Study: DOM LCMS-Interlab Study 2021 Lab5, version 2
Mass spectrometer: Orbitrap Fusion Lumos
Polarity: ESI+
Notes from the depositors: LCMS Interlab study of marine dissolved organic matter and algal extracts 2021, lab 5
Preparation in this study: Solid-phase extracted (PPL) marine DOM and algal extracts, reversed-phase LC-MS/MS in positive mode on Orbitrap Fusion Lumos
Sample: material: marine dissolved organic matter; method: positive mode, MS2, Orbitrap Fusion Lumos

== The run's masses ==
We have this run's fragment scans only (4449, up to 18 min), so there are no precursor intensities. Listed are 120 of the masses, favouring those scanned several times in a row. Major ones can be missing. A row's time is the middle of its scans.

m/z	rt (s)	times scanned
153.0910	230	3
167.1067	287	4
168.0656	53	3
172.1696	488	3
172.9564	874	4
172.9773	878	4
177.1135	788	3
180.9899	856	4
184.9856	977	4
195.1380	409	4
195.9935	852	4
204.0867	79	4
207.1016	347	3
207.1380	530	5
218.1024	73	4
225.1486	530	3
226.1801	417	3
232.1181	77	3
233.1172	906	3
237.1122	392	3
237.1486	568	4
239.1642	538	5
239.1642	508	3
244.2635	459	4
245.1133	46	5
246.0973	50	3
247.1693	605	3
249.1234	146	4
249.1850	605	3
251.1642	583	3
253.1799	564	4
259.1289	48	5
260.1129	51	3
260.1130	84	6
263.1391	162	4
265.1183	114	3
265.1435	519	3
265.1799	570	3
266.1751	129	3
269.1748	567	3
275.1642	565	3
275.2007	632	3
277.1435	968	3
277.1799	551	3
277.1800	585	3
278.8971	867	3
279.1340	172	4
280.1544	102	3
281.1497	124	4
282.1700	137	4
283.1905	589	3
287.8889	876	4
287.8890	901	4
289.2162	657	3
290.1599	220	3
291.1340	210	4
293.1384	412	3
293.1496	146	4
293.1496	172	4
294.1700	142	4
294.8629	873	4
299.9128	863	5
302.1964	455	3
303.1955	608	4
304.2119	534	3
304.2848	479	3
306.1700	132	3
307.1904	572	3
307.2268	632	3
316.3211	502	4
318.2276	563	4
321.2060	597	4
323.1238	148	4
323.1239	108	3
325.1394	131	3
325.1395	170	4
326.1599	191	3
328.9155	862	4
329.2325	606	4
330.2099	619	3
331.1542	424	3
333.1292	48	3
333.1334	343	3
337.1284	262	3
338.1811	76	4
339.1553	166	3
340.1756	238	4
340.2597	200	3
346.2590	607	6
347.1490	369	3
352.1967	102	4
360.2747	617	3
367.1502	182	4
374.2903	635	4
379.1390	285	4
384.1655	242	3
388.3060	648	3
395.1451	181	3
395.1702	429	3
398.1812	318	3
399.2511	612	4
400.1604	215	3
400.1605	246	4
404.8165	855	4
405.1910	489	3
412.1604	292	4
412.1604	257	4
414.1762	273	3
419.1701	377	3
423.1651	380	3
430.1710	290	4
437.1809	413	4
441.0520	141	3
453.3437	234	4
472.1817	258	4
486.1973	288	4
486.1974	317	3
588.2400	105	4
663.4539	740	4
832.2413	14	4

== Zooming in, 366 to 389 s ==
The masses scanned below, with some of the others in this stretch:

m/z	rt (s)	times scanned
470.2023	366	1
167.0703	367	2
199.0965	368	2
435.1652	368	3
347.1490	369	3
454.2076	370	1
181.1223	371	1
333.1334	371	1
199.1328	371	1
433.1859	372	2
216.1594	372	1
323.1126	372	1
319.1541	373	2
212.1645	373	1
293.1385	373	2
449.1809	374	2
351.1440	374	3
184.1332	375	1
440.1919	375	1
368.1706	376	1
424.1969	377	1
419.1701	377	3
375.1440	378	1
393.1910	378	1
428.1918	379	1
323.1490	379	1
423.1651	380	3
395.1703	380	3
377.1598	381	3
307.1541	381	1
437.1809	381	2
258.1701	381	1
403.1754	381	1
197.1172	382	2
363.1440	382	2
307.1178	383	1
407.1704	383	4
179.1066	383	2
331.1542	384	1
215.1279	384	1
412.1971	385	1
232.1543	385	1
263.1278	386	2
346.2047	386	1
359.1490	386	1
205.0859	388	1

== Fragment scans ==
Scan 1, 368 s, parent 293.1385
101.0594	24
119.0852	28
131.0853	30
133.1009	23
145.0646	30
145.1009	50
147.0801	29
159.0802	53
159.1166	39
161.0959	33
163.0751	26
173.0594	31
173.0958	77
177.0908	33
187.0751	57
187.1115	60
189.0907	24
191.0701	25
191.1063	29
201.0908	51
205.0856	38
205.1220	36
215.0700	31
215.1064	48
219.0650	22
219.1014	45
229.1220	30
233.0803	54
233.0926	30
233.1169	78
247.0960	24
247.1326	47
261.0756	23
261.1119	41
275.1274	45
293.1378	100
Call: The ion is C16H21O5+.

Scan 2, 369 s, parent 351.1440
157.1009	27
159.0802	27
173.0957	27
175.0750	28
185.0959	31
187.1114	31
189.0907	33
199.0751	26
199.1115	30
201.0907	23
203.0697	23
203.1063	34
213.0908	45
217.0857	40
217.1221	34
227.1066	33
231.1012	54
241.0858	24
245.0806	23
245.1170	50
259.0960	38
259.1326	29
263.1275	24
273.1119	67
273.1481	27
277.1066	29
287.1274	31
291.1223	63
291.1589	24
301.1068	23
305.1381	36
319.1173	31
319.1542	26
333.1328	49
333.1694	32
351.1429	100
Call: Ion C18H23O7+, likely [M+H]+ of C18H22O7; structure open.

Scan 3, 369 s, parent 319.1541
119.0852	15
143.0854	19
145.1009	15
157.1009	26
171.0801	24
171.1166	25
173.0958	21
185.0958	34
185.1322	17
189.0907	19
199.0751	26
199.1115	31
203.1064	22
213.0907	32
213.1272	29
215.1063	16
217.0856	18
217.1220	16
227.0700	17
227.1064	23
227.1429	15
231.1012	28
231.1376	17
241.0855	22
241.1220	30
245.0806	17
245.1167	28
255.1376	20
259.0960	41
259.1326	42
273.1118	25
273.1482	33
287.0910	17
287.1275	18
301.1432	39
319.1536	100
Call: The ion is C18H23O5+.

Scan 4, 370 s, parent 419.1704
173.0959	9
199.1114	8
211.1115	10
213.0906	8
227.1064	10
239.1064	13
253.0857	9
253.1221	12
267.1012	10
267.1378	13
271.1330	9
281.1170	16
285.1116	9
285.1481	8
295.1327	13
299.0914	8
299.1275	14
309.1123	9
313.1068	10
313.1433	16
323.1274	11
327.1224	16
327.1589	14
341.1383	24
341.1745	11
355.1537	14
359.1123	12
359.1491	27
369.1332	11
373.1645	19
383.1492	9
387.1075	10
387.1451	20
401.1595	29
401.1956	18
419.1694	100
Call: Best ion formula, uncertain: C22H27O8+.

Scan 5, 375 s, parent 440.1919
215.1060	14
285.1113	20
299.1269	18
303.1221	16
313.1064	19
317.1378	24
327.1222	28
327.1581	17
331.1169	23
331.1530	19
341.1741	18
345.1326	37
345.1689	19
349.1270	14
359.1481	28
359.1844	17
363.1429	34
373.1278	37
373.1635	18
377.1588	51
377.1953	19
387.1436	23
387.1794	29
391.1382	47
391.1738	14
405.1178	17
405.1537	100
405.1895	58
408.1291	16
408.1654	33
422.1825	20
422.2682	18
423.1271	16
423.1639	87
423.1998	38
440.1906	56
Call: The ion is C21H30NO9+.

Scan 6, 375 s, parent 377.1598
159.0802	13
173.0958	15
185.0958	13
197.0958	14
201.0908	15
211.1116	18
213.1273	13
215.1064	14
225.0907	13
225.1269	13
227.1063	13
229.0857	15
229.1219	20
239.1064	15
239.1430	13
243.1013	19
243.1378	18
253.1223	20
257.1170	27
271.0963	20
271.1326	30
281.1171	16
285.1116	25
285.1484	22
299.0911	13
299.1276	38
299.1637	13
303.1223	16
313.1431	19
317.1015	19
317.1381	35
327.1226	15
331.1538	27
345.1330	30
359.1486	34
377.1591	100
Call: The ion is C20H25O7+.

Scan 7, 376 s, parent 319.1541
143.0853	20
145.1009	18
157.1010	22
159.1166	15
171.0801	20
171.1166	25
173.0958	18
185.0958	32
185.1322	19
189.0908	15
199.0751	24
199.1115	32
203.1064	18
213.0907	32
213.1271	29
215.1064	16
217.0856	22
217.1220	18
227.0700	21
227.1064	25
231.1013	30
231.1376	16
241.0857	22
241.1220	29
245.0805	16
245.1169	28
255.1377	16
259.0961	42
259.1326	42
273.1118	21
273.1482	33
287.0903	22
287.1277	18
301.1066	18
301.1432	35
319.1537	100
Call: The ion is C18H23O5+.

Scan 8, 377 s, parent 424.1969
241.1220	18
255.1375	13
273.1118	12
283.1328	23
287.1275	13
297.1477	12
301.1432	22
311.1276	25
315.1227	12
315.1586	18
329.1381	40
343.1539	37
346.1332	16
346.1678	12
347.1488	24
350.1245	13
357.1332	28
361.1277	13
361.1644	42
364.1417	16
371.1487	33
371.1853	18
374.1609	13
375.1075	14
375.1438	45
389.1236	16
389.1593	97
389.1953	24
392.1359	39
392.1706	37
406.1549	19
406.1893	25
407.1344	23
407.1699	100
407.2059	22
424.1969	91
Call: Best ion formula, uncertain: C21H30NO8+. This ion alone may not settle the call.

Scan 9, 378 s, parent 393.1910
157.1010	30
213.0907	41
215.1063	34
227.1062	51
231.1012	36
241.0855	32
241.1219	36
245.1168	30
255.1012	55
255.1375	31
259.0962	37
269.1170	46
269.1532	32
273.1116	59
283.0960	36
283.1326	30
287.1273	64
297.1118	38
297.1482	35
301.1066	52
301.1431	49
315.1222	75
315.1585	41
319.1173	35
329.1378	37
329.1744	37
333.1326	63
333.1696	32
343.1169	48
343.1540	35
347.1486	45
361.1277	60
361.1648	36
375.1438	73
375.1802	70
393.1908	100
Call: The ion is C21H29O7+.

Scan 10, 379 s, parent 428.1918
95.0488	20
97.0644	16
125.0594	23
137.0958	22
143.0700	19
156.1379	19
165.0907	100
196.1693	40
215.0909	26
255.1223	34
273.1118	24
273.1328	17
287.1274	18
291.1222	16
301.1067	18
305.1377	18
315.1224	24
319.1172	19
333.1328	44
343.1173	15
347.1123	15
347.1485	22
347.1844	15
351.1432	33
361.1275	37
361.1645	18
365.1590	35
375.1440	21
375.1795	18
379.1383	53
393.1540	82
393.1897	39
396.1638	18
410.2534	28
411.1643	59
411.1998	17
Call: The ion is C20H30NO9+. This scan alone may not settle the call.

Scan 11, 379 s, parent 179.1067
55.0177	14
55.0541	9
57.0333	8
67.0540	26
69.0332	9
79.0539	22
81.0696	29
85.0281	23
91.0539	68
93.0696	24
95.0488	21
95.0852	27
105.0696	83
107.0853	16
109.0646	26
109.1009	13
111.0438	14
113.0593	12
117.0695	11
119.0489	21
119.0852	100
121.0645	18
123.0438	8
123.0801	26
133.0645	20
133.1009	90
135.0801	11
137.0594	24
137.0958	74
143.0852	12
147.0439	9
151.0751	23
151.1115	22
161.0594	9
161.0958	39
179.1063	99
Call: The ion is C11H15O2+.

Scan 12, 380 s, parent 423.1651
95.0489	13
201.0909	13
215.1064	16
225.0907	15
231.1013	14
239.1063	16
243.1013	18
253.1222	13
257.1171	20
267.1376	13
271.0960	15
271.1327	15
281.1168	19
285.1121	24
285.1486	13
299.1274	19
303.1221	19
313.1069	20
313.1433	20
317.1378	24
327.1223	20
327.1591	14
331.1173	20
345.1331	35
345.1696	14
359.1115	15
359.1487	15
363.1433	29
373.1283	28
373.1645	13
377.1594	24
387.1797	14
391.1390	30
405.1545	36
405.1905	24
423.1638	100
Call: Ion C21H27O9+, likely [M+H]+ of C21H26O9; structure open.

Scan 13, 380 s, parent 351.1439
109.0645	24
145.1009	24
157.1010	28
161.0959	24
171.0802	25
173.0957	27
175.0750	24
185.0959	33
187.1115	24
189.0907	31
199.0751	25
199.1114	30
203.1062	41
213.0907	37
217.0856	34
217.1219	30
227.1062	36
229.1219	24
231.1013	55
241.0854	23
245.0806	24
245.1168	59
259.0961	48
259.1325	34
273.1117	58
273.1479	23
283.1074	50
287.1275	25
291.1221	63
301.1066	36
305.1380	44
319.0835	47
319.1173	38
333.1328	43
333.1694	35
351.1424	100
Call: The ion is C18H23O7+.

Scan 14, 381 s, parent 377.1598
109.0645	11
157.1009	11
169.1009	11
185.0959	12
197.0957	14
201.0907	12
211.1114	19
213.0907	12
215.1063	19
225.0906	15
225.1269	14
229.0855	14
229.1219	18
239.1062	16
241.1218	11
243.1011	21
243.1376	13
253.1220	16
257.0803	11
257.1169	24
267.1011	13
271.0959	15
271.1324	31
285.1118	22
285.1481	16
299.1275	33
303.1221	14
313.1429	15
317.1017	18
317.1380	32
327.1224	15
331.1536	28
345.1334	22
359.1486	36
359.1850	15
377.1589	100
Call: The ion is C20H25O7+.

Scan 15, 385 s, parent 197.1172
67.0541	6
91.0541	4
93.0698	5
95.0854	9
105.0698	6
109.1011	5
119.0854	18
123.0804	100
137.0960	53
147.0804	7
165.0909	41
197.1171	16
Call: Level 3: related to the [M+H]+ ion of Methyl jasmonate, CCC=CCC1C(=O)CCC1CC(=O)OC, with -C2H4 (-28.0313 Da). Formula C11H16O3, [M+H]+. The formula is firmer than the structure.

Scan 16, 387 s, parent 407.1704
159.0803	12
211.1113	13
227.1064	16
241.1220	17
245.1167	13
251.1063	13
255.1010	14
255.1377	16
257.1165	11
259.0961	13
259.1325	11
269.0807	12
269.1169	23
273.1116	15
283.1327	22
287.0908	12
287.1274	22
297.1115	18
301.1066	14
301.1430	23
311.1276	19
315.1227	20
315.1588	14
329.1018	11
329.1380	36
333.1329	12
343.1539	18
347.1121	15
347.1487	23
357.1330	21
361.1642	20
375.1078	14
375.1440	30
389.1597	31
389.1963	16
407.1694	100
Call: Ion C21H27O8+, likely [M+H]+ of C21H26O8; structure open.
Candidates for C21H26O8 [M+H]+, with the chance of each: 0.30 Ailantinol A, COC(=O)C(C)C1CC(=O)OC2CC3C(C)=CC(=O)C(O)C3(C)C3C(=O)OCC213 | 0.05 COC(=O)CC1C(C)C(=O)OC2CC3C(C)=CC(=O)C(O)C3(C)C3C(=O)OCC213 | 0.65 other

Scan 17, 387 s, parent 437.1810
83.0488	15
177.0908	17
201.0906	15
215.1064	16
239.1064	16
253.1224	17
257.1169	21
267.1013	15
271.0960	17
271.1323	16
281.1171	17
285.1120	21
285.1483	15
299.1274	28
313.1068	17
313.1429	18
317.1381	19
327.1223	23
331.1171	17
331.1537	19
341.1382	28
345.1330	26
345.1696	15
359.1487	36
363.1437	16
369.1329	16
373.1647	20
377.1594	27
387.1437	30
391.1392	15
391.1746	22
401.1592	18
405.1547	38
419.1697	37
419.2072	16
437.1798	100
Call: Ion C22H29O9+, likely [M+H]+ of C22H28O9; structure open.

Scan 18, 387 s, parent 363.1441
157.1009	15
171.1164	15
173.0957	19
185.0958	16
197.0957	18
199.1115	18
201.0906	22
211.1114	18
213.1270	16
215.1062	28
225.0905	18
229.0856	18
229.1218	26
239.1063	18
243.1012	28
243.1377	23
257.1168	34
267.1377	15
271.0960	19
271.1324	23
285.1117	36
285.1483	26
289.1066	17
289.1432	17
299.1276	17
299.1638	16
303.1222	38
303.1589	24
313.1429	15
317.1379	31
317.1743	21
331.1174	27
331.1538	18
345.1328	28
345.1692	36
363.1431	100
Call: Ion C19H23O7+, likely [M+H]+ of C19H22O7; structure open.

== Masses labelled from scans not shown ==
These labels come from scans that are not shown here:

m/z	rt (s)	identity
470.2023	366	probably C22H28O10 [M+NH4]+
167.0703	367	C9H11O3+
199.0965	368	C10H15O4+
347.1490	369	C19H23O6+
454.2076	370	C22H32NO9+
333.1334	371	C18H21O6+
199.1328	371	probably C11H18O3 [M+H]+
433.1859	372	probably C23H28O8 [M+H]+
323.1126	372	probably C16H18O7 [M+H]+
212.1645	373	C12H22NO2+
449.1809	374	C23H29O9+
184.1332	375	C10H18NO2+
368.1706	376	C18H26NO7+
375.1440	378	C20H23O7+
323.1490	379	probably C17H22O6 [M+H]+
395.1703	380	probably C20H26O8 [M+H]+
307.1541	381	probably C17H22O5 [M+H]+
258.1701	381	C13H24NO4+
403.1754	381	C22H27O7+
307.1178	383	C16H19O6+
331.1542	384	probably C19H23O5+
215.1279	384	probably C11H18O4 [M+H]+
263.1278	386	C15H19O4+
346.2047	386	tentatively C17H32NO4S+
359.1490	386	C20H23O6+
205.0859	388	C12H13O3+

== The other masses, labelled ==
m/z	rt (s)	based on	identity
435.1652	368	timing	probably [M+H-H2O]+ of the molecule that gives 470.2023 (C22H28O10)
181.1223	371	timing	probably [M+H-H2O]+ of the molecule that gives 199.1328 (C11H18O3)
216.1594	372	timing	probably [M+NH4]+ of the molecule that gives 199.1328 (C11H18O3)
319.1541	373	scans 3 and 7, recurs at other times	C18H23O5+ (perhaps background, or a peak's tail)
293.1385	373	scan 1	C16H21O5+
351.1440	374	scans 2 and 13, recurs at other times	probably C18H22O7 [M+H]+ (perhaps background, or a peak's tail)
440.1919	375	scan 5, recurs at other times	C21H30NO9+ (perhaps background, or a peak's tail)
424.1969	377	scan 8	tentatively C21H30NO8+
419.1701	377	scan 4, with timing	probably [M+H-H2O]+ of the molecule that gives 437.1809 (C22H28O9)
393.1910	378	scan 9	C21H29O7+
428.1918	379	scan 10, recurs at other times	probably C20H30NO9+ (perhaps background, or a peak's tail)
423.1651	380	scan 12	probably C21H26O9 [M+H]+
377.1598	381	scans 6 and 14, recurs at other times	C20H25O7+ (perhaps background, or a peak's tail)
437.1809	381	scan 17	probably C22H28O9 [M+H]+
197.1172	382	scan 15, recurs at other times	probably C11H16O3 [M+H]+ (perhaps background, or a peak's tail)
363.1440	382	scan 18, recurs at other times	probably C19H22O7 [M+H]+ (perhaps background, or a peak's tail)
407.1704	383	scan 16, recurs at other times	probably C21H26O8 [M+H]+ (perhaps background, or a peak's tail)
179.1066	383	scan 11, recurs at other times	C11H15O2+ (perhaps background, or a peak's tail)
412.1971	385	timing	probably [M+NH4]+ of the molecule that gives 395.1703 (C20H26O8)
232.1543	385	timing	probably [M+NH4]+ of the molecule that gives 215.1279 (C11H18O4)

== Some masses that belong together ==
- At 366 s, 2 masses probably come from one molecule, C22H28O10: 470.2023 [M+NH4]+ and 435.1652 [M+H-H2O]+.
- At 371 s, 3 masses probably come from one molecule, C11H18O3: 199.1328 [M+H]+, 216.1594 [M+NH4]+ and 181.1223 [M+H-H2O]+.
- At 380 s, 2 masses probably come from one molecule, C20H26O8: 395.1703 [M+H]+ and 412.1971 [M+NH4]+.
- At 381 s, 2 masses probably come from one molecule, C22H28O9: 437.1809 [M+H]+ and 419.1701 [M+H-H2O]+.
- At 384 s, 2 masses probably come from one molecule, C11H18O4: 215.1279 [M+H]+ and 232.1543 [M+NH4]+.